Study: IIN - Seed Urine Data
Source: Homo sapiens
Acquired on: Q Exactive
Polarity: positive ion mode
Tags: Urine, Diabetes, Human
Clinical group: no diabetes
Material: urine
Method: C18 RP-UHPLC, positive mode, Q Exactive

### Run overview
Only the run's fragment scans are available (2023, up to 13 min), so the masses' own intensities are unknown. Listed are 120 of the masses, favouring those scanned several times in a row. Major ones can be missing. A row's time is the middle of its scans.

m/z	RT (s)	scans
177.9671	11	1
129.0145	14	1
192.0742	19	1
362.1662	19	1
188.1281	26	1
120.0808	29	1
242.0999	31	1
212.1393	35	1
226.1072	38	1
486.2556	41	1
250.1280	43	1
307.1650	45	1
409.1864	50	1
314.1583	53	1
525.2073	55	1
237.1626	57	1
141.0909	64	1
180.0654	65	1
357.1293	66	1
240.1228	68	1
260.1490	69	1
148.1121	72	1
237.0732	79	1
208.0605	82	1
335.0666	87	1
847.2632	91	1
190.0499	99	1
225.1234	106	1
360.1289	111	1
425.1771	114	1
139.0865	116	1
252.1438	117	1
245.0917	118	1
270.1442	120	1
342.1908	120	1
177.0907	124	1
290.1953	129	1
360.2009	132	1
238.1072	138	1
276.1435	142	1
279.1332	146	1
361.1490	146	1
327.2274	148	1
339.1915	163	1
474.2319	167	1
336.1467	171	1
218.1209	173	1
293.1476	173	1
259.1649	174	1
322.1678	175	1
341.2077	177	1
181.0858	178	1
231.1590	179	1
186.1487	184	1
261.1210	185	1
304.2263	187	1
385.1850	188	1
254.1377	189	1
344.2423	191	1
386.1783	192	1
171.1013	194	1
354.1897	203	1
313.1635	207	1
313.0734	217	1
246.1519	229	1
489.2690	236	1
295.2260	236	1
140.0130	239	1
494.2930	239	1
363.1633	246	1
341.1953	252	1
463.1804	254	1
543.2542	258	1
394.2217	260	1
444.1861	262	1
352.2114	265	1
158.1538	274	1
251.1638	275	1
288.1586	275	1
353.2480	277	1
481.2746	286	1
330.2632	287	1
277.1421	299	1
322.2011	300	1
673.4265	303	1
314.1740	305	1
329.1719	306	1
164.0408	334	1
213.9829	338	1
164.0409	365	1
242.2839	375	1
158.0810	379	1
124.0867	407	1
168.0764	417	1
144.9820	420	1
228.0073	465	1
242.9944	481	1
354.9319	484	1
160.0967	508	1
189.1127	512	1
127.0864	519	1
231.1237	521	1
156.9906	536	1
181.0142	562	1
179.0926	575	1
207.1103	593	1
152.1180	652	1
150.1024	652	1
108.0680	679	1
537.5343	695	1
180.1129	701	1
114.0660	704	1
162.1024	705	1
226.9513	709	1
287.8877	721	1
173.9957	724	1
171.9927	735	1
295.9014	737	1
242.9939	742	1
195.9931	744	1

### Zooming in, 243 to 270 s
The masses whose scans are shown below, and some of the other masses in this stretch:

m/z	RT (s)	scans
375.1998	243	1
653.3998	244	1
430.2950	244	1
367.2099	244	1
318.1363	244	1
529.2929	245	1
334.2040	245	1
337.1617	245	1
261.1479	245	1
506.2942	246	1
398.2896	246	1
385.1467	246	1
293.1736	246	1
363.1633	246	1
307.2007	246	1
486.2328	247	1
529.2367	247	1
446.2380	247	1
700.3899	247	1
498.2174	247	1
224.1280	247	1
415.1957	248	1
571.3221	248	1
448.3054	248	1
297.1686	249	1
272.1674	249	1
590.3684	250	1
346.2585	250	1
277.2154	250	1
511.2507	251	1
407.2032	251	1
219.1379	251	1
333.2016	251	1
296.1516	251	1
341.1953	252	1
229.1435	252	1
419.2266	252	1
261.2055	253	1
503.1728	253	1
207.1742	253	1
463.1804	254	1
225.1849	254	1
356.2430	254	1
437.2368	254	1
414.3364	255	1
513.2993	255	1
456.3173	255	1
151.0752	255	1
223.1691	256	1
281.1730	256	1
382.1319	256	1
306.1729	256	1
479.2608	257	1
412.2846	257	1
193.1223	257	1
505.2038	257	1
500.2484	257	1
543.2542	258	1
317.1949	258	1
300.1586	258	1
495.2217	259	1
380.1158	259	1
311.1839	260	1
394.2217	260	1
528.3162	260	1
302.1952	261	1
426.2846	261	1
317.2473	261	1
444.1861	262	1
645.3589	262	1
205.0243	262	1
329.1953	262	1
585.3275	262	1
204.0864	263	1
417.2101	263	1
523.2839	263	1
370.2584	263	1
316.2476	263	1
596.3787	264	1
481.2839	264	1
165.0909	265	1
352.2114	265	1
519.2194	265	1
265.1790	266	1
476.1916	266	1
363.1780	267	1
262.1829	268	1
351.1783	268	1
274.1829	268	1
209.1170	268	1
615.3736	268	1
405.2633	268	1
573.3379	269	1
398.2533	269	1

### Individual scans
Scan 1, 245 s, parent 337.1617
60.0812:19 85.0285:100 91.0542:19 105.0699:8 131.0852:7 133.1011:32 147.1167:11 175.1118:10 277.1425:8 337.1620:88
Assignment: Ion C16H26NaO6+, likely [M+Na]+ of C16H26O6; structure open. Another ion of the same compound would help confirm this. (p = 0.90)

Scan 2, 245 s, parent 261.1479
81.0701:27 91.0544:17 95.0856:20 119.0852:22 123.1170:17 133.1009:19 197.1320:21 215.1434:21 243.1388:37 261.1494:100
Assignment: Formula only (level 4): ion C16H21O3+; adduct uncertain.

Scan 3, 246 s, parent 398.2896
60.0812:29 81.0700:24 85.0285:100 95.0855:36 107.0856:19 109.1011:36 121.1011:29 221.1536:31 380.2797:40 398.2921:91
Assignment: Level 3: CAR 15:2;O | C22H39NO5 | [M+H]+.

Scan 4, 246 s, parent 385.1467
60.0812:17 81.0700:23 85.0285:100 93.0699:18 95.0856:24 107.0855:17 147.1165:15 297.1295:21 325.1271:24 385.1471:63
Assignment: Precursor loses C2H4O2 to 325.1271. Low-mass fragments fit 95.0856 C7H11+, 93.0699 C7H9+, 85.0285 C4H5O2+, 81.0700 C6H9+, 60.0812 C3H10N+. Possible markers: 85.0285 (the acylcarnitine marker). No confident formula. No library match.

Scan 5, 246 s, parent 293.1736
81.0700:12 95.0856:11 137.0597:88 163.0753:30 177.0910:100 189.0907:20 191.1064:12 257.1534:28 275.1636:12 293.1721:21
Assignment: Fragments: 177.0910 C11H13O2+, 163.0753 C10H11O2+, 137.0597 C8H9O2+. Ion C17H25O4+, likely [M+H]+ of C17H24O4; structure open. (p = 0.94).
Ranked candidates for C17H24O4 [M+H]+: 0.22 Cc1cc(O)cc2c1OC(C)(CCCC(C)C(=O)O)CC2; 0.09 Cc1cc(O)cc2c1OC(C)(CCC=C(CO)CO)CC2; 0.69 not listed

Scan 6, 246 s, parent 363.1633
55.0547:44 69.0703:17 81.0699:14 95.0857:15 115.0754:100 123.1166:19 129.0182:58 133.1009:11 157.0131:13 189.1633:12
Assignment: Low-mass fragments fit 123.1166 C9H15+, 115.0754 C6H11O2+, 95.0857 C7H11+, 69.0703 C5H9+, 55.0547 C4H7+. Formula candidates: C16H27O9+ 0.45. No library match.

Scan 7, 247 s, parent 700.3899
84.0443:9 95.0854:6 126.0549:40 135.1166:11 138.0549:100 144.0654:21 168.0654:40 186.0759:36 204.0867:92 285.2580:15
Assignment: Fragments: 204.0867 C8H14NO5+, 168.0654 C8H10NO3+, 138.0549 C7H8NO2+. Composition C35H58NO13+; not identified further. (p = 0.92)

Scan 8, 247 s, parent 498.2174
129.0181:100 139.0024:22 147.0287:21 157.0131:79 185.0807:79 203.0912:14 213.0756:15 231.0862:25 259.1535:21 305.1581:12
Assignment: Fragments: 157.0131 C6H5O5+, 129.0181 C5H5O4+. Ion C20H36NO13+, likely [M+NH4]+ of C20H32O13; structure open. (p = 0.99)

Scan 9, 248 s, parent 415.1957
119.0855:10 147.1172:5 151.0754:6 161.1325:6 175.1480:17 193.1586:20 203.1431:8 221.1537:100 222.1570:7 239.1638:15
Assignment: Ion C20H31O9+, likely [M+H]+ of C20H30O9; structure open. (p = 0.93)

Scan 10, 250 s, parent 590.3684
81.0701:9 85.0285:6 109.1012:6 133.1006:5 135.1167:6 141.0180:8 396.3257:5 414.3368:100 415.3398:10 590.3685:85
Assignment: Precursor loses C6H8O6 to 414.3368. Ion C33H52NO8+, likely [M+H]+ of C33H51NO8; structure open. (p = 0.90) Class: Steroids and steroid derivatives.

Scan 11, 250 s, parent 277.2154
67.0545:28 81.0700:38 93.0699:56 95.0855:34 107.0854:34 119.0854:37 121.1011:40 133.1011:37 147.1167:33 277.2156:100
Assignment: Fragment formulas: 121.1011 C9H13+, 93.0699 C7H9+, 81.0700 C6H9+. Tentative: FA 18:3;O (C18H30O3, [M+H-H2O]+). Belongs to fatty acid.

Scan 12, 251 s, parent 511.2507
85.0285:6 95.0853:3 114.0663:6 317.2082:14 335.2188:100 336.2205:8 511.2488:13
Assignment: Assigned ions: 335.2188 C18H32NaO4+, 317.2082 C18H30NaO3+, 85.0285 C4H5O2+. Ion C24H40NaO10+, likely [M+Na]+ of C24H40O10; structure open. (p = 0.96)

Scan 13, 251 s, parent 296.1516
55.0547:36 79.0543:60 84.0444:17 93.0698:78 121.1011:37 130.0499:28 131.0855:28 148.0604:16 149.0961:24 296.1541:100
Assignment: Low-mass fragments fit 131.0855 C10H11+, 121.1011 C9H13+, 93.0698 C7H9+, 79.0543 C6H7+, 55.0547 C4H7+. Formula candidates: C12H26NO5S+ 0.72. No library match.

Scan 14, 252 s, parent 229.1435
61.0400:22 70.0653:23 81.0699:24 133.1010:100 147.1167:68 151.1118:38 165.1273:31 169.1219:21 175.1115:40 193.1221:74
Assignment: Assigned ions: 193.1221 C12H17O2+, 133.1010 C10H13+. C12H21O4+ fits the precursor's mass; [M+H]+ of C12H20O4. Structure not assigned.

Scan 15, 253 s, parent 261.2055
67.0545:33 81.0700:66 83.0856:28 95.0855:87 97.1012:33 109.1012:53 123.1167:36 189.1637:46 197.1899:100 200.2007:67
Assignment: Ion C14H29O4+, likely [M+H]+ of C14H28O4; structure open. (p = 1.00).
Ranked candidates for C14H28O4 [M+H]+: 0.43 2,14-dihydroxytetradecanoic acid, O=C(O)C(O)CCCCCCCCCCCCO; 0.57 not listed

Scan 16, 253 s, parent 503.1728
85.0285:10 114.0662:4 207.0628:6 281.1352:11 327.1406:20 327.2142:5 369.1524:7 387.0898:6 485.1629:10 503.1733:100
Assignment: Precursor loses H2O to 485.1629, C6H8O6 to 327.1406. Ion formula probably C20H32NaO13+. (p = 0.83)

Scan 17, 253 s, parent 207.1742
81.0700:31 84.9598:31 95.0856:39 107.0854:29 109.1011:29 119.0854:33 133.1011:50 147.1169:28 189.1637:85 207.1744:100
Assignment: Fragments: 189.1637 C14H21+, 133.1011 C10H13+, 95.0856 C7H11+. Composition C14H23O+; not identified further. (p = 1.00)

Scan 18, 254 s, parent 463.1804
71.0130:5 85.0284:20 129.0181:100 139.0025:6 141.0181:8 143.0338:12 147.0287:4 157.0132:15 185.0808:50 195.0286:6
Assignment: Fragments: 185.0808 C9H13O4+, 157.0132 C6H5O5+, 129.0181 C5H5O4+, 85.0284 C4H5O2+. Ion formula probably C20H31O12+. (p = 0.70)

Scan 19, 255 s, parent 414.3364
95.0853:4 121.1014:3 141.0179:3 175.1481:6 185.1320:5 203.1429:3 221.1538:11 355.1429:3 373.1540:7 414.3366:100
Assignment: Assigned ions: 221.1538 C14H21O2+, 175.1481 C13H19+. Composition C27H44NO2+; not identified further. (p = 0.97)

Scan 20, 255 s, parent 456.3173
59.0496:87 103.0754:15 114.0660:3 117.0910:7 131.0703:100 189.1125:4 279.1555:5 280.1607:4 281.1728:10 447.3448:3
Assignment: Ion C21H46NO9+, likely [M+NH4]+ of C21H42O9; structure open. A better scan would help confirm this. (p = 0.87).
Ranked candidates for C21H42O9 [M+NH4]+: 0.13 CC(O)COC(C)COC(C)COC(C)COC(C)COC(C)COC(C)C(=O)O (in silico); 0.04 CC(O)COC(C)COC(C)COC(C)COC(C)COC(C)COCCC(=O)O; 0.83 not listed

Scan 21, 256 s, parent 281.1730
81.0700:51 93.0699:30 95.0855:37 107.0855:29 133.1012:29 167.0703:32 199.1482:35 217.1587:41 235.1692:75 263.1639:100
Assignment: Fragments: 263.1639 C16H23O3+, 235.1692 C15H23O2+, 217.1587 C15H21O+, 81.0700 C6H9+. Composition C16H25O4+; not identified further. (p = 1.00)

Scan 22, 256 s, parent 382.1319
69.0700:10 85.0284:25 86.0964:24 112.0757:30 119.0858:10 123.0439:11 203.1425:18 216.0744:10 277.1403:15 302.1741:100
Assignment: Precursor loses SO3 to 302.1741. Low-mass fragments fit 119.0858 C9H11+, 112.0757 C6H10NO+, 86.0964 C5H12N+, 85.0284 C4H5O2+, 69.0700 C5H9+. Possible markers: 86.0964 (leucine or isoleucine immonium). Formula candidates: C18H24NO6S+ 0.24. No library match.

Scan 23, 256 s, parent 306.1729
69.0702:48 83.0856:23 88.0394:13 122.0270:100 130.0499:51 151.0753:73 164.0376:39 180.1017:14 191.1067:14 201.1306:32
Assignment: Low-mass fragments fit 130.0499 C5H8NO3+, 88.0394 C3H6NO2+, 83.0856 C6H11+, 69.0702 C5H9+. Formula candidates: C14H28NO4S+ 0.64. Top candidate: [M+H]+ of C14H27NO4S. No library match.

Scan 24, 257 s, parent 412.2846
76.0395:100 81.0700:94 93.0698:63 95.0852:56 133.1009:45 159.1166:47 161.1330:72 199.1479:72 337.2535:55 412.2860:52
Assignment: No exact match. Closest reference: Glycoursodeoxycholic acid, CC(CCC(=O)NCC(=O)O)C1CCC2C3C(O)CC4CC(O)CCC4(C)C3CCC12C ([M+H-2H2O]+ 414.3003), shifted by -2.0157 (-H2). Ion formula C26H38NO3+. The formula is firmer than the structure.

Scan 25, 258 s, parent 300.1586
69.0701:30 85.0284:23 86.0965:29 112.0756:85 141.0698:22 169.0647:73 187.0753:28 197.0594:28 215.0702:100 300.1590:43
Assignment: Fragment formulas: 215.0702 C13H11O3+, 187.0753 C12H11O2+, 169.0647 C12H9O+, 112.0756 C6H10NO+, 86.0965 C5H12N+, 69.0701 C5H9+. Ion C18H22NO3+, likely [M+H]+ of C18H21NO3; structure open. (p = 0.94).
Ranked candidates for C18H21NO3 [M+H]+: 0.45 O=C(C=CC=CC=Cc1ccc(O)c(O)c1)N1CCCCC1; 0.09 O=C(CC=CC=Cc1ccc2c(c1)OCO2)N1CCCCC1; 0.46 not listed

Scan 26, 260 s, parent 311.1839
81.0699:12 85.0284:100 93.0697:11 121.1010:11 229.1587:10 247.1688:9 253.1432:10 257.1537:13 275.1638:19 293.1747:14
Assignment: Precursor loses H2O to 293.1747, 2 H2O to 275.1638. Ion formula probably C17H27O5+. Another ion of the same compound would help confirm this. (p = 0.86)

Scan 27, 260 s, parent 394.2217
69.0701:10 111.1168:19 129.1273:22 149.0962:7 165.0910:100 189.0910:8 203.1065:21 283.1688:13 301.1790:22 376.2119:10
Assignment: Composition C21H32NO6+; not identified further. (p = 0.97)

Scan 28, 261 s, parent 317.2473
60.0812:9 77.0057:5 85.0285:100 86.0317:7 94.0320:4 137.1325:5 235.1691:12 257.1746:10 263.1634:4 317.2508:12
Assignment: Composition C21H33O2+; not identified further. Another ion of the same compound would help confirm this. (p = 0.92)

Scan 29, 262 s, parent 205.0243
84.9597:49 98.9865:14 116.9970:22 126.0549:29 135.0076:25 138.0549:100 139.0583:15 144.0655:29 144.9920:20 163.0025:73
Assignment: Likely calcium adduct ion: CaC3H9N4O4+. (p = 0.82)

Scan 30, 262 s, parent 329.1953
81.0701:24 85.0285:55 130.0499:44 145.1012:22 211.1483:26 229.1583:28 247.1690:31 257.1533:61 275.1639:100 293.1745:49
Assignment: Precursor loses 2 H2O to 293.1745, 3 H2O to 275.1639. Ion C17H29O6+, likely [M+H]+ of C17H28O6; structure open. (p = 0.77)

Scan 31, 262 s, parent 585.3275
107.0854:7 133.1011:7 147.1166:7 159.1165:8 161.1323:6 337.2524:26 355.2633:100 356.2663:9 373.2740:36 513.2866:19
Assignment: Composition C30H49O11+; not identified further. (p = 0.99). Class: Steroids and steroid derivatives.
Ranked candidates for C30H48O11 [M+H]+: 0.08 hyocholate 6-O-(beta-glucuronate), CC(CCC(=O)O)C1CCC2C3C(O)C(OC4OC(C(=O)O)C(O)C(O)C4O)C4CC(O)CCC4(C)C3CCC12C; 0.06 CC(CCC(=O)O)C1CCC2C3C(OC4OC(C(=O)O)C(O)C(O)C4O)C(O)C4CC(O)CCC4(C)C3CCC12C; 0.86 not listed

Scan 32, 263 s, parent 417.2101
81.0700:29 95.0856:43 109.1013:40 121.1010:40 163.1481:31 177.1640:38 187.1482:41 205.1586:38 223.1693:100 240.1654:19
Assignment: Composition C20H33O9+; not identified further. (p = 0.99)

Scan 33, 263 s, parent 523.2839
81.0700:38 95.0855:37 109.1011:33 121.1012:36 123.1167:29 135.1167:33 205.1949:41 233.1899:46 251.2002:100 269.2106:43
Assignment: Fragments: 269.2106 C16H29O3+, 251.2002 C16H27O2+, 233.1899 C16H25O+, 205.1949 C15H25+, 95.0855 C7H11+, 81.0700 C6H9+. Ion C23H43N2O11+, likely [M+NH4]+ of C23H39NO11; structure open. (p = 0.77)

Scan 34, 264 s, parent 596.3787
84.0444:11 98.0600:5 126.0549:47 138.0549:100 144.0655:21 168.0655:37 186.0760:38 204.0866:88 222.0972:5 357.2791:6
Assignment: Tentatively CC(=O)NC1C(OC2CC3C4CCC(C(C)CCC(=O)O)C4(C)CCC3C3(C)CCC(O)CC23)OC(CO)C(O)C1O or a related isomer (C32H53NO9, [M+H]+). (p = 0.52). Class: Steroids and steroid derivatives.
Ranked candidates for C32H53NO9 [M+H]+: 0.11 CC(=O)NC1C(OC2CC3C4CCC(C(C)CCC(=O)O)C4(C)CCC3C3(C)CCC(O)CC23)OC(CO)C(O)C1O; 0.08 CC(=O)NC1C(OC2CCC3(C)C(C2)CC(O)C2C3CCC3(C)C(C(C)CCC(=O)O)CCC23)OC(CO)C(O)C1O; 0.05 CC(=O)NC1C(OC2CC3CC(O)CCC3(C)C3CCC4(C)C(C(C)CCC(=O)O)CCC4C23)OC(CO)C(O)C1O; 0.05 CC(=O)NC1C(OC2CCC3(C)C(CCC4C3CC(O)C3(C)C(C(C)CCC(=O)O)CCC43)C2)OC(CO)C(O)C1O; 0.04 CC(=O)NC1C(OC2CCC3(C)C(C2)C(O)CC2C4CCC(C(C)CCC(=O)O)C4(C)CCC23)OC(CO)C(O)C1O; 0.67 not listed

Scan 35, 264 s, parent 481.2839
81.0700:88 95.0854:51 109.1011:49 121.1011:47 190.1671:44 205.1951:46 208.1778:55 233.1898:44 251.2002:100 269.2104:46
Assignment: Ion formula probably C22H42NO10+. What was isolated is the M+1 isotope of that ion. (p = 0.55)

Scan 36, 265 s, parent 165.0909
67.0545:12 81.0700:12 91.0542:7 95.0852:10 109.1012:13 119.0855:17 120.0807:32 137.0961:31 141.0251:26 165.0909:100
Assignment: Precursor loses CO to 137.0961, CH2O2 to 119.0855. Low-mass fragments fit 137.0961 C9H13O+, 120.0807 C8H10N+, 119.0855 C9H11+, 109.1012 C8H13+, 81.0700 C6H9+. Possible markers: 120.0807 (phenylalanine immonium). No confident formula. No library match.

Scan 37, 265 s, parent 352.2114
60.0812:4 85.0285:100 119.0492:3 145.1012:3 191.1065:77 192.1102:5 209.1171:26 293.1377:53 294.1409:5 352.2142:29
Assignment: Fragments: 293.1377 C16H21O5+, 209.1171 C12H17O3+, 191.1065 C12H15O2+, 85.0285 C4H5O2+. Composition C19H30NO5+; not identified further. (p = 0.98)

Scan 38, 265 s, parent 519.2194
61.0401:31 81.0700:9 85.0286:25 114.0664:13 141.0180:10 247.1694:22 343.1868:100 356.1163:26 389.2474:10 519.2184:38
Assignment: Precursor loses C6H8O6 to 343.1868. Ion formula probably C25H36NaO10+. (p = 0.79)

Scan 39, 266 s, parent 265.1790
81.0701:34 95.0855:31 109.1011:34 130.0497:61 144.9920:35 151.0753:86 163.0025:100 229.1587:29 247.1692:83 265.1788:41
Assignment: Precursor loses H2O to 247.1692, 2 H2O to 229.1587. Assigned product ions: 247.1692 C16H23O2+, 151.0753 C9H11O2+. Composition C16H25O3+; not identified further. (p = 0.94)

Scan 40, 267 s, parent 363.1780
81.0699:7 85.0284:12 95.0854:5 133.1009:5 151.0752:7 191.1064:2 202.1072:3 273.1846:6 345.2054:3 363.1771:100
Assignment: Fragment formulas: 191.1064 C12H15O2+, 151.0752 C9H11O2+, 133.1009 C10H13+, 95.0854 C7H11+, 85.0284 C4H5O2+, 81.0699 C6H9+. Ion formula probably C18H28NaO6+. (p = 0.59)

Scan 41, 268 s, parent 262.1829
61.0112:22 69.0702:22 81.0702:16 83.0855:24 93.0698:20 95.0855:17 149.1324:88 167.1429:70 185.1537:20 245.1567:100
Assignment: Precursor ion composition C13H28NO2S+; no structure assigned.

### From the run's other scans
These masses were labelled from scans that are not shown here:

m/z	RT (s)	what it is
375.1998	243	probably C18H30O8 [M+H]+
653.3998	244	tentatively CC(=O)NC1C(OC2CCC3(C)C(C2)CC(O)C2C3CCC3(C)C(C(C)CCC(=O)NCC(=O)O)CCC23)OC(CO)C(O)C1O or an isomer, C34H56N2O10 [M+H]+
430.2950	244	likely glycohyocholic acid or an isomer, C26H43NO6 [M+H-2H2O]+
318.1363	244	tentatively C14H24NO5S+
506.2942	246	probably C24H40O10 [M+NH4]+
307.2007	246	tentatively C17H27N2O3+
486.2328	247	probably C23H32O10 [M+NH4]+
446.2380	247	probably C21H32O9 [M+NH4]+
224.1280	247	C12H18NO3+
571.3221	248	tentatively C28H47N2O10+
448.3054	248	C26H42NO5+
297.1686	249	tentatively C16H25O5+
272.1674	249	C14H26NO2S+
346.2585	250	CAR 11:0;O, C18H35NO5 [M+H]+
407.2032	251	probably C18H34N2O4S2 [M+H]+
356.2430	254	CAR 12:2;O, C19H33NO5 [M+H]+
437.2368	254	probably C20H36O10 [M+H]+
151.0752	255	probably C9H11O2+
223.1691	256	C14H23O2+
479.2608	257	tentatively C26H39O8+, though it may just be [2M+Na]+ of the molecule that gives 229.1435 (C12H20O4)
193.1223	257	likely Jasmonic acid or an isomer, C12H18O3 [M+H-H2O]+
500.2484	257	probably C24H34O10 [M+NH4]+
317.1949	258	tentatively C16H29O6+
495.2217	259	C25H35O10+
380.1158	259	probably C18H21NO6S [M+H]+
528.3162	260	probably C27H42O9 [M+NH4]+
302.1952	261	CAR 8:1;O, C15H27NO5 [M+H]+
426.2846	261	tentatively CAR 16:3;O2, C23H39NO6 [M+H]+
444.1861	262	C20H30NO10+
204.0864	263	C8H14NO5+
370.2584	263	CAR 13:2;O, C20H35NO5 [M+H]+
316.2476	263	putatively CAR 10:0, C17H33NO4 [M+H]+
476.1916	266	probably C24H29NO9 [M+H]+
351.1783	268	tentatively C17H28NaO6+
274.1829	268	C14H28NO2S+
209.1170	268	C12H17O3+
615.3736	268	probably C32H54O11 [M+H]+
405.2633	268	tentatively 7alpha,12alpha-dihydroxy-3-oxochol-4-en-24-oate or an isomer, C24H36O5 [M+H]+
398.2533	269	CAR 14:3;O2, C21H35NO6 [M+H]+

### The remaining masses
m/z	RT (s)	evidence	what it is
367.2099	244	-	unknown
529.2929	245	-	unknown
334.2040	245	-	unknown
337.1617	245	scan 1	probably C16H26O6 [M+Na]+
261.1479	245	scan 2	C16H21O3+
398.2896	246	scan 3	CAR 15:2;O, C22H39NO5 [M+H]+
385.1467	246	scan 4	unknown
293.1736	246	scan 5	probably C17H24O4 [M+H]+
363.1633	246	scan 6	unknown
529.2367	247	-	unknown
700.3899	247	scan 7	C35H58NO13+
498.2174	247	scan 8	probably C20H32O13 [M+NH4]+
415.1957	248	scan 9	probably C20H30O9 [M+H]+
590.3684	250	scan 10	probably C33H51NO8 [M+H]+
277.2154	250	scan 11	tentatively FA 18:3;O or an isomer, C18H30O3 [M+H-H2O]+
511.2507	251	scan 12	probably C24H40O10 [M+Na]+
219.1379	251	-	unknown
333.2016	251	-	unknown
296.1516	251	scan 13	unknown
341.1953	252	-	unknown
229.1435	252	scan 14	probably C12H20O4 [M+H]+
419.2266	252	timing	probably [M+H-H2O]+ of the molecule that gives 437.2368 (C20H36O10)
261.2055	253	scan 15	probably C14H28O4 [M+H]+
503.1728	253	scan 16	tentatively C20H32NaO13+
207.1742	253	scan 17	C14H23O+
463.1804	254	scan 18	tentatively C20H31O12+
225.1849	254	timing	probably [M+H-2H2O]+ of the molecule that gives 261.2055 (C14H28O4)
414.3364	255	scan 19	C27H44NO2+
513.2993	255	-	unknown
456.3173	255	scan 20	probably C21H42O9 [M+NH4]+
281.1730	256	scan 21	C16H25O4+
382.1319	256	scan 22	unknown
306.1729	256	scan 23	unknown
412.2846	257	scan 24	C26H38NO3+
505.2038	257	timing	probably [M+Na]+ of the molecule that gives 500.2484 (C24H34O10)
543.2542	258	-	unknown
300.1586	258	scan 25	probably C18H21NO3 [M+H]+
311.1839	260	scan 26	tentatively C17H27O5+
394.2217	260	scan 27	C21H32NO6+
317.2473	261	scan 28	probably C21H33O2+
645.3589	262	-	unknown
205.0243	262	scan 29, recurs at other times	probably a calcium adduct ion (perhaps background, or a peak's tail)
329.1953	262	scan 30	probably C17H28O6 [M+H]+
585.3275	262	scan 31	C30H49O11+
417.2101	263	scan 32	C20H33O9+
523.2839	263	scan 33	probably C23H39NO11 [M+NH4]+
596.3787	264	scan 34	tentatively CC(=O)NC1C(OC2CC3C4CCC(C(C)CCC(=O)O)C4(C)CCC3C3(C)CCC(O)CC23)OC(CO)C(O)C1O or an isomer, C32H53NO9 [M+H]+
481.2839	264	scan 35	perhaps an isotope peak of C22H42NO10+
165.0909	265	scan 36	unknown
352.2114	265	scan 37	C19H30NO5+
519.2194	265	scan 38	tentatively C25H36NaO10+
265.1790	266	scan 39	C16H25O3+
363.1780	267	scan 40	tentatively C18H28NaO6+
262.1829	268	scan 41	C13H28NO2S+
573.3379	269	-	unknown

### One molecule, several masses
- At 253 s, 2 masses probably come from one molecule, C14H28O4: 261.2055 [M+H]+ and 225.1849 [M+H-2H2O]+.
- At 254 s, 2 masses probably come from one molecule, C20H36O10: 437.2368 [M+H]+ and 419.2266 [M+H-H2O]+.
- At 257 s, 2 masses probably come from one molecule, C24H34O10: 500.2484 [M+NH4]+ and 505.2038 [M+Na]+.